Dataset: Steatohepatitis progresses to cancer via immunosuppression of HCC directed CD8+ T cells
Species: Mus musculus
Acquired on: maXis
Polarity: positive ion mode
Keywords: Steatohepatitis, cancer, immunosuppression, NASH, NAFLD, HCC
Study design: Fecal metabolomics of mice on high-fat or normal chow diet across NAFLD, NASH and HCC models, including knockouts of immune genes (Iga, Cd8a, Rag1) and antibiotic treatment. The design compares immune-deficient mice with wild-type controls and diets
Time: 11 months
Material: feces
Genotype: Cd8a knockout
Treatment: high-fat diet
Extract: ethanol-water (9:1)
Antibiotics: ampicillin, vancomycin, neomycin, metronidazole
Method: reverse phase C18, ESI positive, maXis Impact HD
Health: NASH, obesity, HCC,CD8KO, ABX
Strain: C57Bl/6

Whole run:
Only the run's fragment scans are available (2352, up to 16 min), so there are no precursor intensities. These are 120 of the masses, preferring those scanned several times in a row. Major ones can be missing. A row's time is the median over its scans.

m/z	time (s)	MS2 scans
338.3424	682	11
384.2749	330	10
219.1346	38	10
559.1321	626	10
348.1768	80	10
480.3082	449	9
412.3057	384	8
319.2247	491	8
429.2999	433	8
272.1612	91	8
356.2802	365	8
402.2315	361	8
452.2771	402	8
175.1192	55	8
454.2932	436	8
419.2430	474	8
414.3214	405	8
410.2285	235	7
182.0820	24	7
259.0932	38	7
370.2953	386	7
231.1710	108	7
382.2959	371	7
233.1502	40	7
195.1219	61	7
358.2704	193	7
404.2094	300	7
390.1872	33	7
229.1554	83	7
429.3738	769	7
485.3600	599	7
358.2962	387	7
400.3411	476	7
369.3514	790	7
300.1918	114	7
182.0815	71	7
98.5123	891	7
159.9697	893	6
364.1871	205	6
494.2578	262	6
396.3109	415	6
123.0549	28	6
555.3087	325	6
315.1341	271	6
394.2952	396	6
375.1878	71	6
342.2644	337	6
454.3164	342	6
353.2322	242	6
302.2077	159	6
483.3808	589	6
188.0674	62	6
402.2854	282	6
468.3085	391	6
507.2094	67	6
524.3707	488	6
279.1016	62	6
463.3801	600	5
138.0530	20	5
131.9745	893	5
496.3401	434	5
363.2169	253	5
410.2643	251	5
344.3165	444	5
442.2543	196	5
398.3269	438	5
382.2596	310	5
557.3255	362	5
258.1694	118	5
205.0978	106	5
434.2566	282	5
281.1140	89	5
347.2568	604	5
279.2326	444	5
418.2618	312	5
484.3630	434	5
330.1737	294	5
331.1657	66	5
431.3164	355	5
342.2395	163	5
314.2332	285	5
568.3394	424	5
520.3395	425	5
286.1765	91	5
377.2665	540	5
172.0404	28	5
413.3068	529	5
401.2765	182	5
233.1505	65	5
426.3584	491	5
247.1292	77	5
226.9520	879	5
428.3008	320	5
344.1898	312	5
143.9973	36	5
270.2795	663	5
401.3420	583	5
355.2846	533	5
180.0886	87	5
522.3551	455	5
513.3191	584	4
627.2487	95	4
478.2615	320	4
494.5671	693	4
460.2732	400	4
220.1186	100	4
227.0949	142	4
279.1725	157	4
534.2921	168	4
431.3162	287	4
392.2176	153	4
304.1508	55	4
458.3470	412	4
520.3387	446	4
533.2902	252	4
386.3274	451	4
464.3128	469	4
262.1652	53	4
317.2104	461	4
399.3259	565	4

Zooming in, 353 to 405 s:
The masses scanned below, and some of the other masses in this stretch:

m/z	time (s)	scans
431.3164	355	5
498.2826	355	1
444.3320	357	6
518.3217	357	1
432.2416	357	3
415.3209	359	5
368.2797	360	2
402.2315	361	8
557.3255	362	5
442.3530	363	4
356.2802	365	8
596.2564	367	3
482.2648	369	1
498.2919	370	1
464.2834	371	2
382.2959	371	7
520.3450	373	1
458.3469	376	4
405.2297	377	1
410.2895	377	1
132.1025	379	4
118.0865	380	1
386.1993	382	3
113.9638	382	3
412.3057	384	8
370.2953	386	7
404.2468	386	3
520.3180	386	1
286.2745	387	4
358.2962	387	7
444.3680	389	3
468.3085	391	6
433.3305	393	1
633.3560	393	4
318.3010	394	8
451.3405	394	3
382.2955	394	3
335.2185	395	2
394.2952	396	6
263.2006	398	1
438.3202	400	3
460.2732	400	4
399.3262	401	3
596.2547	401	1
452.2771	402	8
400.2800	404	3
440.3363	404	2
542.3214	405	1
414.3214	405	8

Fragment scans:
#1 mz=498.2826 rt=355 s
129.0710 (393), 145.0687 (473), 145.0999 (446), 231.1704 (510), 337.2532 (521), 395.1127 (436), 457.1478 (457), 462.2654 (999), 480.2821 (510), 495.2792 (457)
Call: Ion formula probably C26H44NO6S+. This scan alone may not settle the call.

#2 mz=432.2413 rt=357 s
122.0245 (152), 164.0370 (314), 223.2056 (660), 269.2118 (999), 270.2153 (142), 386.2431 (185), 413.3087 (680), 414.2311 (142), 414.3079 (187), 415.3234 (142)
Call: Precursor loses H2O to 414.2311. Ion C21H38NO6S+, likely [M+H]+ of C21H37NO6S; structure open. (p = 0.87) Likely class: Carboxylic acids and derivatives. This scan alone may not settle the call.

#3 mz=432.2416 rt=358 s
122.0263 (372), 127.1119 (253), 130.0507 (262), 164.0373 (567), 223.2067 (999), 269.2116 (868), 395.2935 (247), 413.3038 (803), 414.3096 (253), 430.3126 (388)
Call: Peaks explained: 269.2116 C16H29O3+, 223.2067 C15H27O+. Ion C21H38NO6S+, likely [M+H]+ of C21H37NO6S; structure open. (p = 0.90)

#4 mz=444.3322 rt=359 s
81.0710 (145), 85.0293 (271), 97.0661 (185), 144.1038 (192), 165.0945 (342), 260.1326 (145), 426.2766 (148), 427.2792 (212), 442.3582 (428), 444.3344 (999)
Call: Assigned product ions: 97.0661 C6H9O+, 85.0293 C4H5O2+, 81.0710 C6H9+. Fragments are those of a acylcarnitine. Mass fits CAR 17:1;O2, C24H45NO6, as [M+H]+. The places of the oxygens and of any double bond are not determined.

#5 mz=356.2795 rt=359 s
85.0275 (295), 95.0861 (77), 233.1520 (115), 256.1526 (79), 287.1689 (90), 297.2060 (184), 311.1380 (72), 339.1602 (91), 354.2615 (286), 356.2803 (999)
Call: Precursor loses C3H9N to 297.2060. Assigned ions: 297.2060 C17H29O4+, 85.0275 C4H5O2+. Ion formula probably C20H38NO4+.

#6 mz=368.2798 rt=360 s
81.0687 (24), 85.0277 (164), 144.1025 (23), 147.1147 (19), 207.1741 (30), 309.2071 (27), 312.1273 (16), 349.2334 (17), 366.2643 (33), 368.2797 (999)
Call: Assigned product ions: 309.2071 C18H29O4+, 207.1741 C14H23O+, 85.0277 C4H5O2+, 81.0687 C6H9+. CAR 14:2, C21H37NO4, [M+H]+; acylcarnitine by its class-specific fragments.

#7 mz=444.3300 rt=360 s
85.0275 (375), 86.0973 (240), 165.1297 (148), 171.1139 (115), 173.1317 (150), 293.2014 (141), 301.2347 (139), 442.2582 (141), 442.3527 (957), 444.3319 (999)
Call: Low-mass fragments fit 86.0973 C5H12N+. Possible markers: 86.0973 (leucine or isoleucine immonium).

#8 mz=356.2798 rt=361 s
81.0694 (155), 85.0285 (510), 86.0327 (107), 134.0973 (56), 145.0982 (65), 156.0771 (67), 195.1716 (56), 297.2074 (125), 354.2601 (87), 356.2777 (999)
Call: Assigned product ions: 297.2074 C17H29O4+, 134.0973 C9H12N+, 85.0285 C4H5O2+, 81.0694 C6H9+. Composition C20H38NO4+; not identified further. (p = 0.93)

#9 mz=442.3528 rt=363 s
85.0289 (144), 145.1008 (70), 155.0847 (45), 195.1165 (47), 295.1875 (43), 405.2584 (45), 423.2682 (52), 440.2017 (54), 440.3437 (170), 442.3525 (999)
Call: Peaks explained: 195.1165 C15H15+, 145.1008 C11H13+, 85.0289 C4H5O2+. [M+H]+ of CAR 18:1;O, C25H47NO5 (rule-based lipid annotation).

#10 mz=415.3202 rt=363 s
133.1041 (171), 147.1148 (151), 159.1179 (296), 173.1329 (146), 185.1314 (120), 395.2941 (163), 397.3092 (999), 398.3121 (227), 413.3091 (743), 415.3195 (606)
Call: Precursor loses H2O to 397.3092. Fragment formulas: 397.3092 C27H41O2+, 185.1314 C14H17+, 173.1329 C13H17+, 159.1179 C12H15+. Composition C27H43O3+; not identified further.

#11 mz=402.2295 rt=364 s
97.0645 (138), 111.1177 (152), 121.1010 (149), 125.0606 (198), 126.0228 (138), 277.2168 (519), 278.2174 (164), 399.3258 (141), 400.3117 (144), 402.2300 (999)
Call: Composition C20H36NO5S+; not identified further. This scan alone may not settle the call. (p = 0.91)

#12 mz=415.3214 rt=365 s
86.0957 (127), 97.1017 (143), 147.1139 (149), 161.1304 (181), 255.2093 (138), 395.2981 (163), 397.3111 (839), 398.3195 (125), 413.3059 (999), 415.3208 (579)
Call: Fragment formulas: 397.3111 C27H41O2+, 255.2093 C19H27+, 97.1017 C7H13+. Level 4: C27H43O3+.

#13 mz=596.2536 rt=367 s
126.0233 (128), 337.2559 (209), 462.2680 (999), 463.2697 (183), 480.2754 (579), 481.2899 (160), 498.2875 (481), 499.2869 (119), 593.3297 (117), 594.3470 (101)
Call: Assigned product ions: 499.2869 C26H43O9+, 498.2875 C26H44NO6S+, 126.0233 C2H8NO3S+. Tentatively 3-Sulfocholyltaurine, CC(CCC(=O)NCCS(=O)(=O)O)C1CCC2C3C(O)CC4CC(OS(=O)(=O)O)CCC4(C)C3CC(O)C12C or a related isomer (C26H45NO10S2, [M+H]+). (p = 0.51).
Chance of each structure for C26H45NO10S2 [M+H]+:
3-Sulfocholyltaurine, CC(CCC(=O)NCCS(=O)(=O)O)C1CCC2C3C(O)CC4CC(OS(=O)(=O)O)CCC4(C)C3CC(O)C12C, p=0.32
CC(CCC(=O)NCCS(=O)(=O)O)C1CCC2C3C(OS(=O)(=O)O)CC4CC(O)CCC4(C)C3CC(O)C12C, p=0.07
CC(CCC(=O)NCCS(=O)(=O)O)C1CCC2C3C(OS(=O)(=O)O)C(O)C4CC(O)CCC4(C)C3CCC12C, p=0.03
not listed, p=0.58

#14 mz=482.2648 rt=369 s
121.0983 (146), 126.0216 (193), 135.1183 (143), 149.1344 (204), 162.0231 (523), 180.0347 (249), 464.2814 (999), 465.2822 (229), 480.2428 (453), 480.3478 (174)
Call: Low-mass fragments fit 135.1183 C10H15+.

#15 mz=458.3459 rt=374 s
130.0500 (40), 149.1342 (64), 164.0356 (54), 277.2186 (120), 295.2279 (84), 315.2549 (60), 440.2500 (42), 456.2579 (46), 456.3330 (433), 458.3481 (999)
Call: Ion formula probably C25H48NO6+. This scan alone may not settle the call.

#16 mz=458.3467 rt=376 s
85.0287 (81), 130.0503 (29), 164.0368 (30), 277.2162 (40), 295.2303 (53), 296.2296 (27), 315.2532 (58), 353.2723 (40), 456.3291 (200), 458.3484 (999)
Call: Assigned ions: 315.2532 C18H35O4+, 85.0287 C4H5O2+. Level 3: CAR 18:1;O2 | C25H47NO6 | [M+H]+.

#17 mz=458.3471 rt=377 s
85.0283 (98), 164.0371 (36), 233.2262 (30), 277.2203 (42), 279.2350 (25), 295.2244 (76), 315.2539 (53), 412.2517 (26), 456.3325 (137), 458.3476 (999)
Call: Fragment formulas: 295.2244 C18H31O3+, 85.0283 C4H5O2+. acylcarnitine; CAR 18:1;O2; C25H47NO6; [M+H]+. The places of the oxygens and of any double bond are not determined.

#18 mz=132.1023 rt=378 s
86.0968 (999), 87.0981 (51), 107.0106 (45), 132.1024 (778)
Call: Ion C6H14NO2+, likely [M+H]+ of C6H13NO2; structure open. (p = 0.95).
Chance of each structure for C6H13NO2 [M+H]+:
Leucine, CC(C)CC(N)C(=O)O, p=0.34
not listed, p=0.66

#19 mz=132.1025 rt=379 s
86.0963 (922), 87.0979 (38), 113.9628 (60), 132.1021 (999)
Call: Ion C6H14NO2+, likely [M+H]+ of C6H13NO2; structure open. (p = 0.99). Likely class: Carboxylic acids and derivatives.
Chance of each structure for C6H13NO2 [M+H]+:
Leucine, CC(C)CC(N)C(=O)O, p=0.31
Isoleucine, CCC(C)C(N)C(=O)O, p=0.07
not listed, p=0.62

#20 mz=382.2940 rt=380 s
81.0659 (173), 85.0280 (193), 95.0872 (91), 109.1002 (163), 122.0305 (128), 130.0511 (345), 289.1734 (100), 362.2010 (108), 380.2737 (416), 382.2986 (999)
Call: Ion formula probably C22H40NO4+. This scan alone may not settle the call.

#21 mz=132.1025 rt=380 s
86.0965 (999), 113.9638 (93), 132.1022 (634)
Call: Ion C6H14NO2+, likely [M+H]+ of C6H13NO2; structure open. (p = 0.99)

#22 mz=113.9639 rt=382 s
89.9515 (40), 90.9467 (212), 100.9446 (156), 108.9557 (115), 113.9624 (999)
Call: Probably not a sample metabolite as such: iron adduct ion, FeC2H4NO+. (p = 0.96)

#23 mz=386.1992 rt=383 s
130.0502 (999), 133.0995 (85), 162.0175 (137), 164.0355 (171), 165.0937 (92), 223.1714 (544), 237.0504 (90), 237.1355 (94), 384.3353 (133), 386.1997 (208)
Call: Ion formula probably C19H32NO5S+. This scan alone may not settle the call. (p = 0.80)

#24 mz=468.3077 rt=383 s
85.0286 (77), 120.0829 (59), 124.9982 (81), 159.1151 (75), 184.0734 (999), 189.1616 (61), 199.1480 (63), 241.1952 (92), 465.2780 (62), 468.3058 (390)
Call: Fragment formulas: 241.1952 C18H25+, 184.0734 C5H15NO4P+, 124.9982 C2H6O4P+, 85.0286 C4H5O2+. Ion formula probably C22H47NO7P+. (p = 0.87)

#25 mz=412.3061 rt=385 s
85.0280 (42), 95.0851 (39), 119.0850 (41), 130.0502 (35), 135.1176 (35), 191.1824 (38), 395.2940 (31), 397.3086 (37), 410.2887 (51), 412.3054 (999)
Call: Fragments: 119.0850 C9H11+, 95.0851 C7H11+, 85.0280 C4H5O2+. [M+H]+ of CAR 16:2;O, C23H41NO5 (rule-based lipid annotation). Only the carbons, unsaturation and extra oxygens of the chain are known.

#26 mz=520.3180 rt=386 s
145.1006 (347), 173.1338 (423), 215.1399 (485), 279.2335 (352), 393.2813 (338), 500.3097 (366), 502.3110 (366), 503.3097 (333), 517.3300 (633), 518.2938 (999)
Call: Precursor loses H2O to 502.3110, HF to 500.3097.

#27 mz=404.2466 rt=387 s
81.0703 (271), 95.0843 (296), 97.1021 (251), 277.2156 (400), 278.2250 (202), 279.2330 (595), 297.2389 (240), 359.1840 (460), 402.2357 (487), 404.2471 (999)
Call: Ion formula probably C20H38NO5S+. This scan alone may not settle the call.

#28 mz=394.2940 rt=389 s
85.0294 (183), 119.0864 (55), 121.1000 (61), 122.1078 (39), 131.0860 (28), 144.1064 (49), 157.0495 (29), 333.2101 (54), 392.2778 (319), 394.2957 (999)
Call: Peaks explained: 121.1000 C9H13+, 119.0864 C9H11+, 85.0294 C4H5O2+. Composition C23H40NO4+; not identified further.

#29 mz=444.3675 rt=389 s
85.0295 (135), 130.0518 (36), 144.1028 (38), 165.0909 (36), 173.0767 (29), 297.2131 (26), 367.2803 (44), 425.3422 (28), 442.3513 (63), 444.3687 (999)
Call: Assigned ions: 367.2803 C22H39O4+, 144.1028 C7H14NO2+, 85.0295 C4H5O2+. Lipid: CAR 18:0;O (C25H49NO5, [M+H]+).

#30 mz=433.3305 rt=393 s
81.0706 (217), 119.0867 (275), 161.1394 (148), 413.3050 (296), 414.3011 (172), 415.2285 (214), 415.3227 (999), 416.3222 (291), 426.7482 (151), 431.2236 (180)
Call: Precursor loses H2O to 415.3227. Fragment formulas: 415.3227 C27H43O3+, 119.0867 C9H11+, 81.0706 C6H9+. Ion formula probably C27H45O4+. Much of the strong signal is not assigned to this ion.

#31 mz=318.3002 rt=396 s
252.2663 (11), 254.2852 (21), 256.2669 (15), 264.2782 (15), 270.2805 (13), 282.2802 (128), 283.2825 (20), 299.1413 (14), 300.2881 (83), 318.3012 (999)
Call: Peaks explained: 300.2881 C18H38NO2+, 282.2802 C18H36NO+. Composition C18H40NO3+; not identified further. (p = 0.96)

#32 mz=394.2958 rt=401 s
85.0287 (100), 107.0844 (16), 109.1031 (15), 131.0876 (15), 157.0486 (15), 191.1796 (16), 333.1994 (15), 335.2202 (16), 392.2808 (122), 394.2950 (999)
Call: Precursor loses C3H9N to 335.2202. Fragments: 191.1796 C14H23+, 85.0287 C4H5O2+. Composition C23H40NO4+; not identified further.

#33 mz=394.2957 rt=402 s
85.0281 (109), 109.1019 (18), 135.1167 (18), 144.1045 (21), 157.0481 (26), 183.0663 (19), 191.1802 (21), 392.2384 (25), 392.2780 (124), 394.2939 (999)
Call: Peaks explained: 191.1802 C14H23+, 157.0481 C7H9O4+, 85.0281 C4H5O2+. Ion formula probably C23H40NO4+. (p = 0.62)

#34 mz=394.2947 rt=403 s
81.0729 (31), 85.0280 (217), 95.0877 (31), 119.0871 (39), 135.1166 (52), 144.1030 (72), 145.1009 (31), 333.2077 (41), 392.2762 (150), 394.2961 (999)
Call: Fragment formulas: 144.1030 C7H14NO2+, 135.1166 C10H15+, 119.0871 C9H11+, 85.0280 C4H5O2+. Ion formula probably C23H40NO4+. (p = 0.63)

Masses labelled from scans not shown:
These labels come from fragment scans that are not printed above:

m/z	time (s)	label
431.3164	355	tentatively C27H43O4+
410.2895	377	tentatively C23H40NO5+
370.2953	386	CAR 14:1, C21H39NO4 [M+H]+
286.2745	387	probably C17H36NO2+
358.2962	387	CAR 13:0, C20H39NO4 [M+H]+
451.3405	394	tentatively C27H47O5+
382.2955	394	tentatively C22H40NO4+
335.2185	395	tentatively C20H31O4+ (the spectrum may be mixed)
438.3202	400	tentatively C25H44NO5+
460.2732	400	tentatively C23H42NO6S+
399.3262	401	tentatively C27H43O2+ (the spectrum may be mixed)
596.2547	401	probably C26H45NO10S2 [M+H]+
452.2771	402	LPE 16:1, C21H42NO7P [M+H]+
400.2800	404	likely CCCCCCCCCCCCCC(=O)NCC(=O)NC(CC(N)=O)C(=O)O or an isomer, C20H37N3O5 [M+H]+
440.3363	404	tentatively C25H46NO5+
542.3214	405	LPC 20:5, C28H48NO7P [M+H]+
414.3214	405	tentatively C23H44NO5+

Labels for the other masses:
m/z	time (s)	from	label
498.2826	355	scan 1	tentatively C26H44NO6S+
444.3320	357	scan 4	CAR 17:1;O2, C24H45NO6 [M+H]+
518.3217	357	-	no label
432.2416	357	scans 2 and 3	probably C21H37NO6S [M+H]+
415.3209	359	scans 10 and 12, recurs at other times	probably C27H43O3+ (perhaps background, or a peak's tail)
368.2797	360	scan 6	CAR 14:2, C21H37NO4 [M+H]+
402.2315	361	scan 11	probably C20H36NO5S+
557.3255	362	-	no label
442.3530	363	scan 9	CAR 18:1;O, C25H47NO5 [M+H]+
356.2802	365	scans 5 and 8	tentatively C20H38NO4+
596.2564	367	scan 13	tentatively 3-Sulfocholyltaurine or an isomer, C26H45NO10S2 [M+H]+
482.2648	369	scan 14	no label
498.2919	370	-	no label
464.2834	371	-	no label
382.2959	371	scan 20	tentatively C22H40NO4+
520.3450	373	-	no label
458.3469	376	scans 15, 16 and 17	CAR 18:1;O2, C25H47NO6 [M+H]+
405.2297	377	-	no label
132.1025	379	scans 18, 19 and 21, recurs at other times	probably C6H13NO2 [M+H]+ (perhaps background, or a peak's tail)
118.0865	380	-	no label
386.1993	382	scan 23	tentatively C19H32NO5S+
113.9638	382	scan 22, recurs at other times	probably an iron adduct ion (perhaps background, or a peak's tail)
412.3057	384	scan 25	CAR 16:2;O, C23H41NO5 [M+H]+
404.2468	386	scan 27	tentatively C20H38NO5S+
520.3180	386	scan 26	no label
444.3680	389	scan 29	CAR 18:0;O, C25H49NO5 [M+H]+
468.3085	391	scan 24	tentatively C22H47NO7P+
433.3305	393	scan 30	tentatively C27H45O4+ (the spectrum may be mixed)
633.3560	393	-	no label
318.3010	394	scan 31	C18H40NO3+
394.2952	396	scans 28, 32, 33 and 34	probably C23H40NO4+
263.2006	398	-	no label